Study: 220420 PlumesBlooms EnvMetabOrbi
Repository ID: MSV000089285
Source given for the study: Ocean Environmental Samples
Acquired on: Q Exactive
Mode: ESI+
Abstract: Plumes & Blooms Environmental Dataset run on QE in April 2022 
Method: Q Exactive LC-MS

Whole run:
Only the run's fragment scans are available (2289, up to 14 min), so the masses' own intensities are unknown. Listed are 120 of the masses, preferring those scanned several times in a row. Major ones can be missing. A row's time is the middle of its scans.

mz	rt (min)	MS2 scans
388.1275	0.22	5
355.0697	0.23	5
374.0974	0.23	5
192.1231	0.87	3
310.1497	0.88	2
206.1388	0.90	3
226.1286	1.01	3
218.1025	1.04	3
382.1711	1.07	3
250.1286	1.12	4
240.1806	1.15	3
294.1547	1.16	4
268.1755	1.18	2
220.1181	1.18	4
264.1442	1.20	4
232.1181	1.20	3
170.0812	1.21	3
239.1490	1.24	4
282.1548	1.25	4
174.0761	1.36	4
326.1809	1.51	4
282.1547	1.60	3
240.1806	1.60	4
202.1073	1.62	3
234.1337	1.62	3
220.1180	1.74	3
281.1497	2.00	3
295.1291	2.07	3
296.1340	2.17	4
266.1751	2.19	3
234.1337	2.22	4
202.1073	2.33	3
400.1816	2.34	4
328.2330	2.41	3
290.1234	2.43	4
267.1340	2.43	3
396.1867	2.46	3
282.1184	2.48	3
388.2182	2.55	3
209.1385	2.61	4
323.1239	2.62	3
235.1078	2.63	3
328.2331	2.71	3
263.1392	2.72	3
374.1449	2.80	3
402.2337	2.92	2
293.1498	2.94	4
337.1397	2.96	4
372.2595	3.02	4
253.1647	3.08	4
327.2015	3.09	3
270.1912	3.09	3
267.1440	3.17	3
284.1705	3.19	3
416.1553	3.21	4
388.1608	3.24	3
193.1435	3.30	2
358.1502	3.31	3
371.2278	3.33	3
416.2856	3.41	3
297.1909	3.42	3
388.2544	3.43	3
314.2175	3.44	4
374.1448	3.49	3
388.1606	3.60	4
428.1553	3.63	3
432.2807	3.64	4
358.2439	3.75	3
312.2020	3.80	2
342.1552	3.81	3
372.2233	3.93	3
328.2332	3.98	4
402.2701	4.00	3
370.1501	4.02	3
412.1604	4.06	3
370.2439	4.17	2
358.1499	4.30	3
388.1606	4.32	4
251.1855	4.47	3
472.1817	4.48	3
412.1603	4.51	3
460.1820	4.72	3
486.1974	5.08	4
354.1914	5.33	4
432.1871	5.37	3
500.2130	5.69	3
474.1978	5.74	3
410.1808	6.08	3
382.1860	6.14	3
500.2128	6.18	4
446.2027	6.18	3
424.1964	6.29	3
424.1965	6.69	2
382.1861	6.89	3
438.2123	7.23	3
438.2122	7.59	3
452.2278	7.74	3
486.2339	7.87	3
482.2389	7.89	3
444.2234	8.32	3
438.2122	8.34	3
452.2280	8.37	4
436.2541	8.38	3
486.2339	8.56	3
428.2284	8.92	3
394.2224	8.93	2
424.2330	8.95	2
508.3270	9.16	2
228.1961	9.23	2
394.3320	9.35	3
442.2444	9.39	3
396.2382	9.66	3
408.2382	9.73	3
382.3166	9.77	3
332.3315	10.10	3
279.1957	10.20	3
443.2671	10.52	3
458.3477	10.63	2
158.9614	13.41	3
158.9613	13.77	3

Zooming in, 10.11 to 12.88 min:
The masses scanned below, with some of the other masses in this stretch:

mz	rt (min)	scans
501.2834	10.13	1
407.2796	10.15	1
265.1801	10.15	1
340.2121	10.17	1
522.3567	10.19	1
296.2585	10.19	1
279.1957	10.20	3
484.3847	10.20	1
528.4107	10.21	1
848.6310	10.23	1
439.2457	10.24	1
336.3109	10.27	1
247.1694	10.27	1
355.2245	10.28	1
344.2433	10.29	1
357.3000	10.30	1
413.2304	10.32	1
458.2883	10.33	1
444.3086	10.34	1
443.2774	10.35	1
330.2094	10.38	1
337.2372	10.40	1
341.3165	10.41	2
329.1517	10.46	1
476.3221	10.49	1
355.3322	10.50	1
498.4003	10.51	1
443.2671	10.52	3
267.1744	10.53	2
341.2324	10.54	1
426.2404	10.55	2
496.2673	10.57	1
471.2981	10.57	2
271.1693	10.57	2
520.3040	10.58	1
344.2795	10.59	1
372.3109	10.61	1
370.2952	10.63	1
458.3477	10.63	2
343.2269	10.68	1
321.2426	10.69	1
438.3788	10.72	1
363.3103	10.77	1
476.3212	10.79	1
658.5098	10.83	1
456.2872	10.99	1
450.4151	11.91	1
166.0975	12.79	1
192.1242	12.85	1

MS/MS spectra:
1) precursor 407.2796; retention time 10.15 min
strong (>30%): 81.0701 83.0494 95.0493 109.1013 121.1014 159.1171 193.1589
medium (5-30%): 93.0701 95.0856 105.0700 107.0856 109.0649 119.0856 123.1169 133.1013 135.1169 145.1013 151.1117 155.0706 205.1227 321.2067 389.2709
The ion is C24H39O5+.
Assigned peaks: 81.0701 C6H9+; 83.0494 C5H7O+; 93.0701 C7H9+; 95.0493 C6H7O+; 95.0856 C7H11+; 105.0700 C8H9+; 107.0856 C8H11+; 109.0649 C7H9O+; 109.1013 C8H13+; 119.0856 C9H11+; 121.1014 C9H13+; 123.1169 C9H15+; 133.1013 C10H13+; 135.1169 C10H15+; 145.1013 C11H13+; 151.1117 C10H15O+; 155.0706 C8H11O3+; 159.1171 C12H15+; 193.1589 C13H21O+; 205.1227 C13H17O2+; 321.2067 C19H29O4+ (C5H10O lost)

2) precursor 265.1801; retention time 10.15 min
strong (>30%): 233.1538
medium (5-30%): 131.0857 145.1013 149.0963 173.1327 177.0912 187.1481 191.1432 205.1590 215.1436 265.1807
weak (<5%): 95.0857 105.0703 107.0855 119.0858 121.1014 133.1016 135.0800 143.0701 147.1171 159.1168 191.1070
The ion is C16H25O3+.
Assigned peaks: 95.0857 C7H11+ (C9H14O3 lost); 121.1014 C9H13+ (C7H12O3 lost); 131.0857 C10H11+ (C6H14O3 lost); 143.0701 C7H11O3+ (C9H14 lost); 145.1013 C11H13+ (C5H12O3 lost); 149.0963 C10H13O+ (C6H12O2 lost); 159.1168 C12H15+ (C4H10O3 lost); 173.1327 C13H17+ (C3H8O3 lost); 177.0912 C11H13O2+ (C5H12O lost); 187.1481 C14H19+ (C2H6O3 lost); 191.1432 C13H19O+ (C3H6O2 lost); 205.1590 C14H21O+ (C2H4O2 lost); 215.1436 C15H19O+; 233.1538 C15H21O2+ (CH4O lost); 265.1807 C16H25O3+ (precursor)

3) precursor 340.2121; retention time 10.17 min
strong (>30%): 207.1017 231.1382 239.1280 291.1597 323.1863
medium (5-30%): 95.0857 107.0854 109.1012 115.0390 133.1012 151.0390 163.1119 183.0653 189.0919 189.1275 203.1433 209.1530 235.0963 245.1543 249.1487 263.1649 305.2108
Likely formula C18H26O5 ([M+NH4]+, ion C18H30NO5+).
Assigned peaks: 95.0857 C7H11+; 107.0854 C8H11+; 109.1012 C8H13+; 115.0390 C5H7O3+; 133.1012 C10H13+; 151.0390 C8H7O3+ (C10H23NO2 lost); 163.1119 C11H15O+ (C7H15NO4 lost); 183.0653 C9H11O4+ (C9H19NO lost); 189.1275 C13H17O+ (C5H13NO4 lost); 203.1433 C14H19O+ (C4H11NO4 lost); 207.1017 C12H15O3+ (C6H15NO2 lost); 209.1530 C13H21O2+ (C5H9NO3 lost); 231.1382 C15H19O2+; 239.1280 C13H19O4+ (C5H11NO lost); 245.1543 C16H21O2+; 249.1487 C15H21O3+ (C3H9NO2 lost); 263.1649 C16H23O3+ (C2H7NO2 lost); 291.1597 C17H23O4+; 323.1863 C18H27O5+ (NH3 lost)

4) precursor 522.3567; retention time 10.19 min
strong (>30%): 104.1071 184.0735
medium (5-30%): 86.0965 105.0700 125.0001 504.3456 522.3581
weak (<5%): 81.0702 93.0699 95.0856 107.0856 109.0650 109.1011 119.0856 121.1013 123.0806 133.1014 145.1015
[M+H]+ of LPC 18:1, C26H52NO7P (rule-based lipid annotation).
Assigned peaks: 86.0965 C5H12N+; 95.0856 C7H11+; 104.1071 C5H14NO+; 105.0700 C8H9+; 107.0856 C8H11+; 109.1011 C8H13+; 121.1013 C9H13+; 125.0001 C2H6O4P+; 133.1014 C10H13+; 184.0735 C5H15NO4P+; 504.3456 C26H51NO6P+ (H2O lost); 522.3581 C26H53NO7P+ (precursor)

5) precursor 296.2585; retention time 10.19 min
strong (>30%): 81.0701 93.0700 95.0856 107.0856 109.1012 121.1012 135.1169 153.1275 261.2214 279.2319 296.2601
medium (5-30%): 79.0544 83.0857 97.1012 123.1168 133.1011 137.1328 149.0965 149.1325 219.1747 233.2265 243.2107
The ion is C18H34NO2+.
Assigned peaks: 79.0544 C6H7+; 81.0701 C6H9+; 83.0857 C6H11+; 93.0700 C7H9+; 95.0856 C7H11+; 97.1012 C7H13+ (C11H21NO2 lost); 107.0856 C8H11+ (C10H23NO2 lost); 109.1012 C8H13+ (C10H21NO2 lost); 121.1012 C9H13+ (C9H21NO2 lost); 123.1168 C9H15+ (C9H19NO2 lost); 133.1011 C10H13+; 135.1169 C10H15+ (C8H19NO2 lost); 137.1328 C10H17+ (C8H17NO2 lost); 149.0965 C10H13O+; 149.1325 C11H17+ (C7H17NO2 lost); 153.1275 C10H17O+ (C8H17NO lost); 219.1747 C15H23O+; 233.2265 C17H29+ (CH5NO2 lost); 243.2107 C18H27+ (2 H2O + NH3 lost); 261.2214 C18H29O+ (H2O + NH3 lost); 279.2319 C18H31O2+ (NH3 lost); 296.2601 C18H34NO2+ (precursor)

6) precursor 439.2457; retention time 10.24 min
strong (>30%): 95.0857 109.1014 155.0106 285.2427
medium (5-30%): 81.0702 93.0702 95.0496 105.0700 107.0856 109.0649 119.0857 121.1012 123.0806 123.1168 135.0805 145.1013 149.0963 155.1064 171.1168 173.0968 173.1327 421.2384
A weak lead: LPG 14:0, C20H41O9P, [M+H-H2O]+.
Assigned peaks: 81.0702 C6H9+; 93.0702 C7H9+; 95.0496 C6H7O+; 95.0857 C7H11+; 105.0700 C8H9+; 107.0856 C8H11+; 109.0649 C7H9O+; 109.1014 C8H13+; 119.0857 C9H11+; 121.1012 C9H13+; 123.0806 C8H11O+; 123.1168 C9H15+; 135.0805 C9H11O+; 145.1013 C11H13+; 149.0963 C10H13O+; 155.0106 C3H8O5P+; 155.1064 C9H15O2+; 171.1168 C13H15+; 173.0968 C12H13O+; 173.1327 C13H17+; 285.2427 C17H33O3+ (C3H7O5P lost)

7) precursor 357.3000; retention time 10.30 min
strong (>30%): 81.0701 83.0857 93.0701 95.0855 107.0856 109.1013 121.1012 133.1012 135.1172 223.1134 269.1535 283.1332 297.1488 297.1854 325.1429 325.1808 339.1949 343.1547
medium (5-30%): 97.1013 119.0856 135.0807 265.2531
Ion formula probably C21H41O4+.

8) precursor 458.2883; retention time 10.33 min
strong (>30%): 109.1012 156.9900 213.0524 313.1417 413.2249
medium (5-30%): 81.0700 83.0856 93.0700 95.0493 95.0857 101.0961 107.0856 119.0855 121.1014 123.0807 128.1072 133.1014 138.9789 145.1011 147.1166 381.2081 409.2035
Small ions: 147.1166 C11H15+, 145.1011 C11H13+, 133.1014 C10H13+, 128.1072 C7H14NO+, 123.0807 C8H11O+, 121.1014 C9H13+, 119.0855 C9H11+, 109.1012 C8H13+, 107.0856 C8H11+, 101.0961 C6H13O+, 95.0857 C7H11+, 95.0493 C6H7O+, 93.0700 C7H9+, 83.0856 C6H11+, 81.0700 C6H9+. Formula candidates: C20H45NO8P+, score 0.10. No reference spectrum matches.

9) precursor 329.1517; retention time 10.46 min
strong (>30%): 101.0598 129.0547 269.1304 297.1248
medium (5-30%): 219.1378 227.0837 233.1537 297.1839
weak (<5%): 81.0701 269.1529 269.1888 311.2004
Losses from the precursor: CH4O to 297.1248, C2H4O2 to 269.1304. Small ions: 129.0547 C6H9O3+, 101.0598 C5H9O2+. Formula candidates: C16H26O5P+, score 0.48. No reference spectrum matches.

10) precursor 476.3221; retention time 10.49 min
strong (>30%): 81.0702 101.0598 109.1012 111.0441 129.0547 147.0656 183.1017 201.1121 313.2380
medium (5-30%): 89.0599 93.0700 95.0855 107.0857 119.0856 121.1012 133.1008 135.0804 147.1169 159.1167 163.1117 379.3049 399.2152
[M+NH4]+ of C24H42O8; a weak lead is 6-[12-(5-carboxypentanoyloxy)dodecoxy]-6-oxohexanoic acid, O=C(O)CCCCC(=O)OCCCCCCCCCCCCOC(=O)CCCCC(=O)O or something close to it.
Assigned peaks: 81.0702 C6H9+; 89.0599 C4H9O2+; 93.0700 C7H9+; 95.0855 C7H11+; 101.0598 C5H9O2+; 107.0857 C8H11+; 109.1012 C8H13+; 111.0441 C6H7O2+; 119.0856 C9H11+; 121.1012 C9H13+; 129.0547 C6H9O3+; 133.1008 C10H13+; 135.0804 C9H11O+; 147.0656 C6H11O4+; 147.1169 C11H15+; 159.1167 C12H15+; 163.1117 C11H15O+; 183.1017 C10H15O3+; 201.1121 C10H17O4+; 313.2380 C18H33O4+ (C6H13NO4 lost); 379.3049 C20H43O6+ (C4H3NO2 lost)

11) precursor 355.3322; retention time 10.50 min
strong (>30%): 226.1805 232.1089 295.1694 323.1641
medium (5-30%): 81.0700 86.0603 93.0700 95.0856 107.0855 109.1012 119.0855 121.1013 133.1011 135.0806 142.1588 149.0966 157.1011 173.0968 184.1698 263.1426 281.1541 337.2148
Likely formula C21H42N2O2 ([M+H]+, ion C21H43N2O2+). Likely class: Carboxylic acids and derivatives. A better scan would help confirm this.
Assigned peaks: 81.0700 C6H9+; 86.0603 C4H8NO+; 93.0700 C7H9+; 95.0856 C7H11+; 107.0855 C8H11+; 109.1012 C8H13+; 119.0855 C9H11+; 121.1013 C9H13+; 133.1011 C10H13+; 135.0806 C9H11O+; 142.1588 C9H20N+; 149.0966 C10H13O+; 157.1011 C12H13+; 184.1698 C11H22NO+ (C10H21NO lost); 226.1805 C13H24NO2+ (C8H19N lost)

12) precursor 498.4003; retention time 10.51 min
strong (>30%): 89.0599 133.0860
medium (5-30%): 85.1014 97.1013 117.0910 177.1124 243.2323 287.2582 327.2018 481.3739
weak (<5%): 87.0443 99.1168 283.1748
[M+NH4]+ of C25H52O8; a weak lead is CCCCCCCCCCCOCCOCCOCCOCCOCCOCCOCCO or something close to it. Likely class: Organooxygen compounds.
Assigned peaks: 85.1014 C6H13+; 89.0599 C4H9O2+; 97.1013 C7H13+; 117.0910 C6H13O2+; 133.0860 C6H13O3+; 177.1124 C8H17O4+; 243.2323 C15H31O2+; 327.2018 C14H31O8+ (C11H25N lost); 481.3739 C25H53O8+ (NH3 lost)

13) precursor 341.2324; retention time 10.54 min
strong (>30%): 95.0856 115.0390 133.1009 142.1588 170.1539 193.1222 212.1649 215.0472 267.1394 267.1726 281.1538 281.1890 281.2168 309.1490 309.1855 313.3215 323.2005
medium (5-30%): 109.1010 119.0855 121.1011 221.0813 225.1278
The ion is C19H33O5+. A better scan would help confirm this.

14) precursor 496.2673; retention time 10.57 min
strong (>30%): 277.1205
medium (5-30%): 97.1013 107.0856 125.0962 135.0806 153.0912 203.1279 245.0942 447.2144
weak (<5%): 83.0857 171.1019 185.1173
Likely formula C23H39ClO8 ([M+NH4]+, ion C23H43ClNO8+). Likely class: Carboxylic acids and derivatives.
Assigned peaks: 97.1013 C7H13+; 107.0856 C8H11+; 125.0962 C8H13O+; 135.0806 C9H11O+; 153.0912 C9H13O2+; 203.1279 C10H19O4+; 245.0942 C12H18ClO3+; 277.1205 C13H22ClO4+; 447.2144 C22H36ClO7+

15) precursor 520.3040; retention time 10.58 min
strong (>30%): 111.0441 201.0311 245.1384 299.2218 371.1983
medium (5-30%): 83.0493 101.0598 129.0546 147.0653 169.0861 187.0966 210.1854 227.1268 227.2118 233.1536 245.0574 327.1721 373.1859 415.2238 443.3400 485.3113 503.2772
Losses from the precursor: NH3 to 503.2772. Small ions: 169.0861 C9H13O3+, 147.0653 C6H11O4+, 129.0546 C6H9O3+, 111.0441 C6H7O2+, 101.0598 C5H9O2+, 83.0493 C5H7O+. Formula candidates: C25H47NO8P+, score 0.27. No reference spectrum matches.

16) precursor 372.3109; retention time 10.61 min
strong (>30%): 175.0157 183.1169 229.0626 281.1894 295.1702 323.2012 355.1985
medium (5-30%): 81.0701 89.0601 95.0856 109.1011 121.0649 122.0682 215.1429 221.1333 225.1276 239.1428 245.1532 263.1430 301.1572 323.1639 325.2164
Ion formula probably C21H42NO4+. Some main peaks are unassigned, so the spectrum may be mixed.

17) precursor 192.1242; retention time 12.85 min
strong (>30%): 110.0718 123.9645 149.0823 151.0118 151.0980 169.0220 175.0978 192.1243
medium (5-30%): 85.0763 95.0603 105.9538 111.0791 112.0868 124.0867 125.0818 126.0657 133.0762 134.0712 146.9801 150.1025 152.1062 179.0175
The ion is C9H14N5+.
Assigned peaks: 85.0763 C4H9N2+ (C5H5N3 lost); 95.0603 C5H7N2+ (C4H7N3 lost); 110.0718 C5H8N3+ (C4H6N2 lost); 112.0868 C5H10N3+ (C4H4N2 lost); 124.0867 C6H10N3+ (C3H4N2 lost); 125.0818 C5H9N4+ (C4H5N lost); 133.0762 C8H9N2+ (CH5N3 lost); 134.0712 C7H8N3+ (C2H6N2 lost); 149.0823 C7H9N4+ (C2H5N lost); 150.1025 C8H12N3+ (CH2N2 lost); 151.0980 C7H11N4+ (C2H3N lost); 152.1062 C7H12N4+•; 175.0978 C9H11N4+ (NH3 lost); 192.1243 C9H14N5+ (precursor)

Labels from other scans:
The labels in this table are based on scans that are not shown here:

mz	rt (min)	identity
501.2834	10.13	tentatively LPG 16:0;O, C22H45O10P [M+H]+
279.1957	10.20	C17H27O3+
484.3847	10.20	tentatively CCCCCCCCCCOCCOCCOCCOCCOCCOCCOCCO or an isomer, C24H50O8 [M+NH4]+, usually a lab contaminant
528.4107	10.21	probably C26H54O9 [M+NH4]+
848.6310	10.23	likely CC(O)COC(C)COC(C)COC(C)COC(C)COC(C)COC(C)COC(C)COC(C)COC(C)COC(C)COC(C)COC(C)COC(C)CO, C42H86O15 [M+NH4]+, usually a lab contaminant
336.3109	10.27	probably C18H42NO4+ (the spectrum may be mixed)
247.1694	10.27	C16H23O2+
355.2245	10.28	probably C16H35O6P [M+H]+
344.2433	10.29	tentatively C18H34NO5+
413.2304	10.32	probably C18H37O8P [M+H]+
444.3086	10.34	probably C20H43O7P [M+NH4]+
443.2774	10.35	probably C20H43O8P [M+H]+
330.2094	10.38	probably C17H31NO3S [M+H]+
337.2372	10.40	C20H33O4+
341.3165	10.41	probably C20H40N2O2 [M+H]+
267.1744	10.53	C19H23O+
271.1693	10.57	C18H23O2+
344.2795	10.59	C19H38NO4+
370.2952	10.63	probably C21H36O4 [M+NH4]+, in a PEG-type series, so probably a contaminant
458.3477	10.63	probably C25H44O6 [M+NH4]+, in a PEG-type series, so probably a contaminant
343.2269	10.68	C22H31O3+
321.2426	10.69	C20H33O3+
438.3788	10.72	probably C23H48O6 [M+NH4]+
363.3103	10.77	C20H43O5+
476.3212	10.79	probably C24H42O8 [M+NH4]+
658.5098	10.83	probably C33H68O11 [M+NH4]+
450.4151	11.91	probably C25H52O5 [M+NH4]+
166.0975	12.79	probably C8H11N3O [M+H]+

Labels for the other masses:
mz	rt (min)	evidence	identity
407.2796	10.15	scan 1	C24H39O5+
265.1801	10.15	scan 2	C16H25O3+
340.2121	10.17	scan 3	probably C18H26O5 [M+NH4]+
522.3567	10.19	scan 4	LPC 18:1, C26H52NO7P [M+H]+
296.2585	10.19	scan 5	C18H34NO2+
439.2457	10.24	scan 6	tentatively LPG 14:0, C20H41O9P [M+H-H2O]+
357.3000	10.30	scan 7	tentatively C21H41O4+
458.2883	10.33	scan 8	no label
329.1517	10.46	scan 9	no label
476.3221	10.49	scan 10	tentatively 6-[12-(5-carboxypentanoyloxy)dodecoxy]-6-oxohexanoic acid or an isomer, C24H42O8 [M+NH4]+, usually a lab contaminant
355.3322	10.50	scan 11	probably C21H42N2O2 [M+H]+
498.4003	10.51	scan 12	tentatively CCCCCCCCCCCOCCOCCOCCOCCOCCOCCOCCO or an isomer, C25H52O8 [M+NH4]+, usually a lab contaminant
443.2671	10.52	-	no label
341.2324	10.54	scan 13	probably C19H33O5+
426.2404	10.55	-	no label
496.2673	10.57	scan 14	probably C23H39ClO8 [M+NH4]+
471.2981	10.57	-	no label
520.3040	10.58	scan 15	no label
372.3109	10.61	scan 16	tentatively C21H42NO4+ (the spectrum may be mixed)
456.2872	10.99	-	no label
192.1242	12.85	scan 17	C9H14N5+